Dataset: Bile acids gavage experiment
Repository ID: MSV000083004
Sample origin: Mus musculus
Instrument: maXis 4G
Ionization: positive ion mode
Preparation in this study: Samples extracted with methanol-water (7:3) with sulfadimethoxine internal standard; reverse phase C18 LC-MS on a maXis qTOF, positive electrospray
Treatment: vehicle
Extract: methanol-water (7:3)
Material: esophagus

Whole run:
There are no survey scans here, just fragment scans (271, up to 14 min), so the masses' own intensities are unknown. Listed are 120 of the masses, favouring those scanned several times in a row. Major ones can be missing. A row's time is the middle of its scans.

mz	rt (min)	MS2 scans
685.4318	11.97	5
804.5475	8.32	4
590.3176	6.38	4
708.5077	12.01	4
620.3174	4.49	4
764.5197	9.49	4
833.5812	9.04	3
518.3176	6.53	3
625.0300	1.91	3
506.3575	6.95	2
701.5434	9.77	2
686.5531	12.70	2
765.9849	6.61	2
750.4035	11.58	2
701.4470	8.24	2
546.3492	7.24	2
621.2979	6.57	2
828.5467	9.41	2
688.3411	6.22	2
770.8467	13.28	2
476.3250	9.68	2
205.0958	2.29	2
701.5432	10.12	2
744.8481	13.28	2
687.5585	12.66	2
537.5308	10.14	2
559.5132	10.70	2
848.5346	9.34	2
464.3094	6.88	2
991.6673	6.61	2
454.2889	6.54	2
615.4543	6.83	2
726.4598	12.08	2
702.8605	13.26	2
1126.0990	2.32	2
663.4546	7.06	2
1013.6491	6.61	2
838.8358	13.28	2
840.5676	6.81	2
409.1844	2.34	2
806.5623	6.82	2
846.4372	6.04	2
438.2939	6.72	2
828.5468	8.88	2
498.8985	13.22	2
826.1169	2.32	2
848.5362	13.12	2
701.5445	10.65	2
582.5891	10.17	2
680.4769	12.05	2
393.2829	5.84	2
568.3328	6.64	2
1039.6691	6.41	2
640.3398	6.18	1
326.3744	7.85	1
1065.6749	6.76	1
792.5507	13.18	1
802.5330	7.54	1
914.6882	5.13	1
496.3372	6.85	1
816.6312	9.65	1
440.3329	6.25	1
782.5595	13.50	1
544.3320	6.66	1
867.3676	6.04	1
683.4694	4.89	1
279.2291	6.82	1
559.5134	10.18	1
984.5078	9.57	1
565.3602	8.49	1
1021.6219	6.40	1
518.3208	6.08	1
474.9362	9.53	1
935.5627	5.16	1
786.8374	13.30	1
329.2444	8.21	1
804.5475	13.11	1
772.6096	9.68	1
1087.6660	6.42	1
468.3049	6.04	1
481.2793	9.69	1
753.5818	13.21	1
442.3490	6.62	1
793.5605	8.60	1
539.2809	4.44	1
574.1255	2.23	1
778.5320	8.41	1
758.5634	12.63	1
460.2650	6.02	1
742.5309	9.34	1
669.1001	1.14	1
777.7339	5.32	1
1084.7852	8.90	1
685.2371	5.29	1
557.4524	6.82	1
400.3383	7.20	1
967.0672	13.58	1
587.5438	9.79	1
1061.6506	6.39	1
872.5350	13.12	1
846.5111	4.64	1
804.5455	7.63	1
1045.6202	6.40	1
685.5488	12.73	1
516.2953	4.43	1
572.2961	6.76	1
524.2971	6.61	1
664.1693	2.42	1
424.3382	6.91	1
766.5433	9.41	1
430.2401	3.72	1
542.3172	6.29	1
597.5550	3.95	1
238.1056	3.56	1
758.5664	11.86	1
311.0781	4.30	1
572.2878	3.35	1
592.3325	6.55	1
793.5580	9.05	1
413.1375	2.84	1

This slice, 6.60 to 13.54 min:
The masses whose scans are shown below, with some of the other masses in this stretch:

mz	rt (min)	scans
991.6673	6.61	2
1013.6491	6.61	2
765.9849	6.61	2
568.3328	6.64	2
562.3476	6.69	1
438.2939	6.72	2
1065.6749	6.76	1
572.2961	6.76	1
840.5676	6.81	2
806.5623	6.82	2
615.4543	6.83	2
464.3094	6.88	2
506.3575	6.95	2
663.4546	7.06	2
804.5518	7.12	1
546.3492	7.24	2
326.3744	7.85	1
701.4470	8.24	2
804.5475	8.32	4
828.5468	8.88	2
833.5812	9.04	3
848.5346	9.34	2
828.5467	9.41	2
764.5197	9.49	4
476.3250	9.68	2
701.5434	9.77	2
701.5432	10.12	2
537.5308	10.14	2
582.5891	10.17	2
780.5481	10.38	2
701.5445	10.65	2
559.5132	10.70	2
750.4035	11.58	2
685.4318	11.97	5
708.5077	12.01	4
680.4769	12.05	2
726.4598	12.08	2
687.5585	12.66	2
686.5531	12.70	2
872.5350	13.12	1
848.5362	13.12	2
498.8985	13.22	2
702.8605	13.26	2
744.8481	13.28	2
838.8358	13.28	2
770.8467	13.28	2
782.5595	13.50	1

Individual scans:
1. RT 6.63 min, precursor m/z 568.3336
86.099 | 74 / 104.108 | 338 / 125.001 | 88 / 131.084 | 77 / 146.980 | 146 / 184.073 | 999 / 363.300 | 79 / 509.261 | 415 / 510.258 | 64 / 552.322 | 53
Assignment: Best ion formula, uncertain: C28H52NNaO7P+. (p = 0.79). Likely class: Glycerophospholipids.
Annotated peaks: 104.108 C5H14NO+ | 509.261 C25H43NaO7P+ loss of C3H9N | 510.258 C24H42NNaO7P+ loss of C4H10

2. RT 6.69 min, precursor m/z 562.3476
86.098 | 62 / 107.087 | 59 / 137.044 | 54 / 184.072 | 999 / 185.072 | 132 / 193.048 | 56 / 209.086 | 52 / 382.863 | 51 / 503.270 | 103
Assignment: Ion C28H53NO8P+, likely [M+H]+ of C28H52NO8P; structure open. (p = 0.72). Likely class: Glycerophospholipids.
Annotated peaks: 86.098 C5H12N+ | 137.044 C4H9O5+ | 193.048 C10H9O4+

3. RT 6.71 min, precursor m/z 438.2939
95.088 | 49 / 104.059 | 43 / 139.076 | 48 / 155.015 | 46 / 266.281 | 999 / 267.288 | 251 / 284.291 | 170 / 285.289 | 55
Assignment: The ion is C21H45NO6P+. A better scan would help confirm this.

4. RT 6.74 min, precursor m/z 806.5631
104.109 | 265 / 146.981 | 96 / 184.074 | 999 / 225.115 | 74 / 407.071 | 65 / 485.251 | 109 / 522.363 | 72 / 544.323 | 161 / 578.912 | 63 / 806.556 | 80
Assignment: Best ion formula, uncertain: C46H81NO8P+. (p = 0.85). Likely class: Glycerophospholipids.
Annotated peaks: 485.251 C24H40NO7P+•

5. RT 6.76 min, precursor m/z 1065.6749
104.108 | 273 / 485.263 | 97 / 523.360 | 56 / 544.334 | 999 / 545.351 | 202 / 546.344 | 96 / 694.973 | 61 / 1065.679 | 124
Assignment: The ion is C52H104N2NaO14P2+. This ion alone may not settle the call. Some main peaks are unassigned, so the spectrum may be mixed.

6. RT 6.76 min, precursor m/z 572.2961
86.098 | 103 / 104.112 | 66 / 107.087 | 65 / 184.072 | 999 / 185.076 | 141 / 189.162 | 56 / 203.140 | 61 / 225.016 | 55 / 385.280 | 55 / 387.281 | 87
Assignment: Best ion formula, uncertain: C28H47NO9P+. A better scan would help confirm this. (p = 0.75).
Annotated peaks: 225.016 C6H10O7P+

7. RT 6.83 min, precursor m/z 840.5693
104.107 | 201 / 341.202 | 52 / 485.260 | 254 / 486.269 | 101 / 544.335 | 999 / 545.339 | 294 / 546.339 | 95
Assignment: A weak lead: PC 36:2;O2, C44H84NO10P, [M+Na]+. This ion alone may not settle the call. (p = 0.52).
Annotated peaks: 104.107 C5H14NO+ | 544.335 C26H52NNaO7P+

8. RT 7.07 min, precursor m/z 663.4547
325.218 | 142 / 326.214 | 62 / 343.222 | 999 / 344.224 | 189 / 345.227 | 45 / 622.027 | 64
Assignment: The ion is C40H64NaO6+. A better scan would help confirm this.

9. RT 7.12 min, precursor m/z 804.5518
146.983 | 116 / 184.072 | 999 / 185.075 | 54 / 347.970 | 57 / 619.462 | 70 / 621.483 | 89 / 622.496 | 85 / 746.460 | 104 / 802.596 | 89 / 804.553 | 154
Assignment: Ion C46H79NO8P+, likely [M+H]+ of C46H78NO8P; structure open. (p = 0.77) Likely class: Glycerophospholipids.

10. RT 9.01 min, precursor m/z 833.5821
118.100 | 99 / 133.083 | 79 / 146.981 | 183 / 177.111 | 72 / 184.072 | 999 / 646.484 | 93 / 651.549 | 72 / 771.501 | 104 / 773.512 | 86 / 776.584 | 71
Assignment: Best ion formula, uncertain: C48H83NO8P+. The selected precursor is its M+1 isotope peak. (p = 0.73)

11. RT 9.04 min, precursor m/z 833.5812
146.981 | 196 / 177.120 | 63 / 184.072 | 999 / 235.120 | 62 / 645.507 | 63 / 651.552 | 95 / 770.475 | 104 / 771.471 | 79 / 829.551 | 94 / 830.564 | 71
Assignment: A weak lead: PC 40:7, C48H82NO8P, [M+H]+. The selected precursor is its M+1 isotope peak. (p = 0.65)

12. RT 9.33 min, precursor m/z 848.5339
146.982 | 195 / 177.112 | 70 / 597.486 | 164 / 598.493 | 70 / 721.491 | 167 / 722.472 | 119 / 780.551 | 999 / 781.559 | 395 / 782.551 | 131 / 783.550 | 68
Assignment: Best ion formula, uncertain: C45H80NNaO10P+. This ion alone may not settle the call. (p = 0.57).
Annotated peaks: 146.982 C2H5NaO4P+ | 781.559 C44H80NO8P+• | 783.550 C44H80O9P+ loss of CNNaO

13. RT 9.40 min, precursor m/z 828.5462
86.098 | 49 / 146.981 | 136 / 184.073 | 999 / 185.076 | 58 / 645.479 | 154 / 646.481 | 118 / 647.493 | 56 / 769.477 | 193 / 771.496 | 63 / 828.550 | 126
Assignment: Best ion formula, uncertain: C46H80NNaO8P+. (p = 0.63). Likely class: Glycerophospholipids.
Annotated peaks: 146.981 C2H5NaO4P+ | 769.477 C43H71NaO8P+ loss of C3H9N | 771.496 C43H73NaO8P+ loss of C3H7N | 828.550 precursor

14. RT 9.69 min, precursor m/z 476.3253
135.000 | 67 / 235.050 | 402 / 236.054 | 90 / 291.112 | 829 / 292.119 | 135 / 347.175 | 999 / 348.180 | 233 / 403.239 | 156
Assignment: Best ion formula, uncertain: C28H47NO3P+. A better scan would help confirm this.

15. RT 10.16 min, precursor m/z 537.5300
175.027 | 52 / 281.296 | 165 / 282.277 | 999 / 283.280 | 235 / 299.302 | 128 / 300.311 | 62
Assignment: Tentatively N-[2-(hexadecanoylamino)ethyl]hexadecanamide, CCCCCCCCCCCCCCCC(=O)NCCNC(=O)CCCCCCCCCCCCCCC or a related isomer (C34H68N2O2, [M+H]+). (p = 0.59). Likely class: Fatty Acyls. A better scan would help confirm this.
Annotated peaks: 281.296 C18H37N2+ | 282.277 C18H36NO+

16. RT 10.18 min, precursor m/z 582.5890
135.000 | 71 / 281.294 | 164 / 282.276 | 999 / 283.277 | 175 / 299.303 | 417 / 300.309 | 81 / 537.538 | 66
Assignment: Best ion formula, uncertain: C36H76N3O2+. A better scan would help confirm this. Some main peaks are unassigned, so the spectrum may be mixed.

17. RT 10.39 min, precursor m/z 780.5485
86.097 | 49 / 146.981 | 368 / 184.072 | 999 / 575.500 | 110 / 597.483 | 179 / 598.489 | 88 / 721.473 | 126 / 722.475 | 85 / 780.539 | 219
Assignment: Best ion formula, uncertain: C42H80NNaO8P+. (p = 0.62). Likely class: Glycerophospholipids.
Annotated peaks: 86.097 C5H12N+ | 146.981 C2H5NaO4P+ | 721.473 C39H71NaO8P+ loss of C3H9N | 722.475 C38H70NNaO8P+ loss of C4H10

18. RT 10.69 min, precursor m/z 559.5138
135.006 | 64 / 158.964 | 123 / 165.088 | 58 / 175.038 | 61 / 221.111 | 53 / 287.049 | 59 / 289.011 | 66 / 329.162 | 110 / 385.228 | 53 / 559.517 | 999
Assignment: Best ion formula, uncertain: C34H68N2NaO2+. This ion alone may not settle the call.

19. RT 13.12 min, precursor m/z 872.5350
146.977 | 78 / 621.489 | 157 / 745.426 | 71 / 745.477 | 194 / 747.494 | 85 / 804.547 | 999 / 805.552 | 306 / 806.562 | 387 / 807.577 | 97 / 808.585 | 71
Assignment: Best ion formula, uncertain: C47H80NNaO10P+. This ion alone may not settle the call. (p = 0.68)

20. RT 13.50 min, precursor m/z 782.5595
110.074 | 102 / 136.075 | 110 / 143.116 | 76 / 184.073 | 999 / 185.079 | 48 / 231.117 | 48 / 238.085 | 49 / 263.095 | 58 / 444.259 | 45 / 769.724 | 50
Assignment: Probably PC 36:4, C44H80NO8P, as [M+H]+. (p = 0.73).
Annotated peaks: 136.075 C8H10NO+ | 231.117 C18H15+

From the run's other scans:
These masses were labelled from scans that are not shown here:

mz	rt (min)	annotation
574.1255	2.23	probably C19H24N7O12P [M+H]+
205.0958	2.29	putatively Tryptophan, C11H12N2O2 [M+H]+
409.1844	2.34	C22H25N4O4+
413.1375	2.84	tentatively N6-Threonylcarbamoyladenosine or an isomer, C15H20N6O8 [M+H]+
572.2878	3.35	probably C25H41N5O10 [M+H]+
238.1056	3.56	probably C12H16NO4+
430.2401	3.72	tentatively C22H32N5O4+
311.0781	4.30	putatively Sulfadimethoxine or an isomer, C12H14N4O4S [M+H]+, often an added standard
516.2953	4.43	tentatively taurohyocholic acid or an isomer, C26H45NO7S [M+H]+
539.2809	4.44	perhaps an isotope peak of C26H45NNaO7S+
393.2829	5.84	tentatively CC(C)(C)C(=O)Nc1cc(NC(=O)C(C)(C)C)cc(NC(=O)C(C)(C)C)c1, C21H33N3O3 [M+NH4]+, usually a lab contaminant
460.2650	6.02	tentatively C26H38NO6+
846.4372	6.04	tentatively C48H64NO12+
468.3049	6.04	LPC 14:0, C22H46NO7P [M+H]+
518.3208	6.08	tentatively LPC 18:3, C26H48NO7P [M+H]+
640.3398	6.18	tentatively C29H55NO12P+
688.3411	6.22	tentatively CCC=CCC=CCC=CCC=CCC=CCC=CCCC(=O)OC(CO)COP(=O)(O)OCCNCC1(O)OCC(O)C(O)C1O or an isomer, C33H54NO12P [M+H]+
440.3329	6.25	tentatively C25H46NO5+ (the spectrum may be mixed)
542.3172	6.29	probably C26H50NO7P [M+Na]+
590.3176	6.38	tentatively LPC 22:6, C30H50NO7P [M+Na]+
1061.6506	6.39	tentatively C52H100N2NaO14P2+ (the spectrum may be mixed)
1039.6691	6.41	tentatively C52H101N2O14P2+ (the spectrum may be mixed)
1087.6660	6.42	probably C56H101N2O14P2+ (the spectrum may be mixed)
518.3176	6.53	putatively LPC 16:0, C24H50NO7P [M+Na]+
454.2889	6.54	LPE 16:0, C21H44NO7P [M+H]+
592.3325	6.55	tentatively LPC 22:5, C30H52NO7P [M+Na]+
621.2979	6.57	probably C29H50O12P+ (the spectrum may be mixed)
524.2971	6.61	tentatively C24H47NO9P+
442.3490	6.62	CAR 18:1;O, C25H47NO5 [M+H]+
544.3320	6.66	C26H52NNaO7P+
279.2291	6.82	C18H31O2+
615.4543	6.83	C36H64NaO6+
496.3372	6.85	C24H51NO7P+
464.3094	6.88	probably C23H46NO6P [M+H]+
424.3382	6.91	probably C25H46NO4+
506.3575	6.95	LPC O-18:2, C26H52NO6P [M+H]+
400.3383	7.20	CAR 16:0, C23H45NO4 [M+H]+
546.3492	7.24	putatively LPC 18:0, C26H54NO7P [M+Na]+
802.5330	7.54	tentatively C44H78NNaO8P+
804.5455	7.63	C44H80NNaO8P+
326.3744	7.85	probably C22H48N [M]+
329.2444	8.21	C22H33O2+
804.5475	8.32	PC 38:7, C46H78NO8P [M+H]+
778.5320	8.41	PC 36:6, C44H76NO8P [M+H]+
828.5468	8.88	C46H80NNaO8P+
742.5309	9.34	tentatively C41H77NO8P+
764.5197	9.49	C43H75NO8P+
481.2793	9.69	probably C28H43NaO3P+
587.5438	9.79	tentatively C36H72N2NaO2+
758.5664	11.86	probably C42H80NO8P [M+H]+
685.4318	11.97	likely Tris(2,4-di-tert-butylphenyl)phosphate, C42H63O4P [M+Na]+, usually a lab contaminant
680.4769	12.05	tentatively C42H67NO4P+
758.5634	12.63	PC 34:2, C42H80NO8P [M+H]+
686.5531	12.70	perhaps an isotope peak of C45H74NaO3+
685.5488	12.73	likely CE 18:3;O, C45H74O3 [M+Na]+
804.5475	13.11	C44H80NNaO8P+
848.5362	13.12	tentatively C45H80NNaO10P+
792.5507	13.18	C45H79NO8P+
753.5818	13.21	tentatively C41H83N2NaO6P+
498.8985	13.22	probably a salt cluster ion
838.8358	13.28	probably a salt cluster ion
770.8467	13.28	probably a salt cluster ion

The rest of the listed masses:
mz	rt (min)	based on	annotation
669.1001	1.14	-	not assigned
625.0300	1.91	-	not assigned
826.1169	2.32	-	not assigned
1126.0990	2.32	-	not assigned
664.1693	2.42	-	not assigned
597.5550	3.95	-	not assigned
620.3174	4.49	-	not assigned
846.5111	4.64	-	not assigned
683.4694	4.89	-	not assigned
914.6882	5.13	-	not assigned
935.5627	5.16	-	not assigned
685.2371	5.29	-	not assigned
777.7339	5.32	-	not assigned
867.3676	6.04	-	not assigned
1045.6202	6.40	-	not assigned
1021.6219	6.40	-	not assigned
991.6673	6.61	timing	probably [2M+H]+ of the molecule that gives 518.3176 (putatively LPC 16:0)
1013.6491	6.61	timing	probably [2M+Na]+ of the molecule that gives 518.3176 (putatively LPC 16:0)
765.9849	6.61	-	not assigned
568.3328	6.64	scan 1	tentatively C28H52NNaO7P+
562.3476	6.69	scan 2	probably C28H52NO8P [M+H]+
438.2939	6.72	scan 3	probably C21H45NO6P+
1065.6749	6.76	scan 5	probably C52H104N2NaO14P2+ (the spectrum may be mixed)
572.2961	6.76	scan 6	tentatively C28H47NO9P+
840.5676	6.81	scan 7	tentatively PC 36:2;O2, C44H84NO10P [M+Na]+
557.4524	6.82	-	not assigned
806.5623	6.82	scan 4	tentatively C46H81NO8P+
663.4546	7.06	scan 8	probably C40H64NaO6+
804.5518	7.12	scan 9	probably C46H78NO8P [M+H]+
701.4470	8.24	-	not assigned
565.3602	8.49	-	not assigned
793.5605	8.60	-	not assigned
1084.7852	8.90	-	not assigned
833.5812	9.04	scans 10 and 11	perhaps an isotope peak of C48H83NO8P+
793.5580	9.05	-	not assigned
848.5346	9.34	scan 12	tentatively C45H80NNaO10P+
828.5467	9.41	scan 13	tentatively C46H80NNaO8P+
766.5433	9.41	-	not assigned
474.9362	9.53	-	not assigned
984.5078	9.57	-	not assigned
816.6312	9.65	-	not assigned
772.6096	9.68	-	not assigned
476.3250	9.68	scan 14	tentatively C28H47NO3P+
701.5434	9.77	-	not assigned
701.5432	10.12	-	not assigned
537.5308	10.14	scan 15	tentatively N-[2-(hexadecanoylamino)ethyl]hexadecanamide or an isomer, C34H68N2O2 [M+H]+, usually a lab contaminant
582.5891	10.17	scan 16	tentatively C36H76N3O2+ (the spectrum may be mixed)
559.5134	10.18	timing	probably [M+Na]+ of the molecule that gives 537.5308 (tentatively N-[2-(hexadecanoylamino)ethyl]hexadecanamide or an isomer), usually a lab contaminant
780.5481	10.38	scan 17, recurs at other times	tentatively C42H80NNaO8P+ (perhaps background, or a peak's tail)
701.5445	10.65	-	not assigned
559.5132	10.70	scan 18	tentatively C34H68N2NaO2+
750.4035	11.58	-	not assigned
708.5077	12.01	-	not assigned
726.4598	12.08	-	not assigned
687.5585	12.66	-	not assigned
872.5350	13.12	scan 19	tentatively C47H80NNaO10P+
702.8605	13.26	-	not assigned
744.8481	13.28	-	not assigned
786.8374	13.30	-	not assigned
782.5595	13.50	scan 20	likely PC 36:4, C44H80NO8P [M+H]+
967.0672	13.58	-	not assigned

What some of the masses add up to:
- At 6.53 min, 3 masses probably come from one molecule, putatively LPC 16:0 (C24H50NO7P): 518.3176 [M+Na]+, 991.6673 [2M+H]+ and 1013.6491 [2M+Na]+.
- At 10.14 min, 2 masses probably come from one molecule, tentatively N-[2-(hexadecanoylamino)ethyl]hexadecanamide or an isomer (C34H68N2O2), usually a lab contaminant: 537.5308 [M+H]+ and 559.5134 [M+Na]+.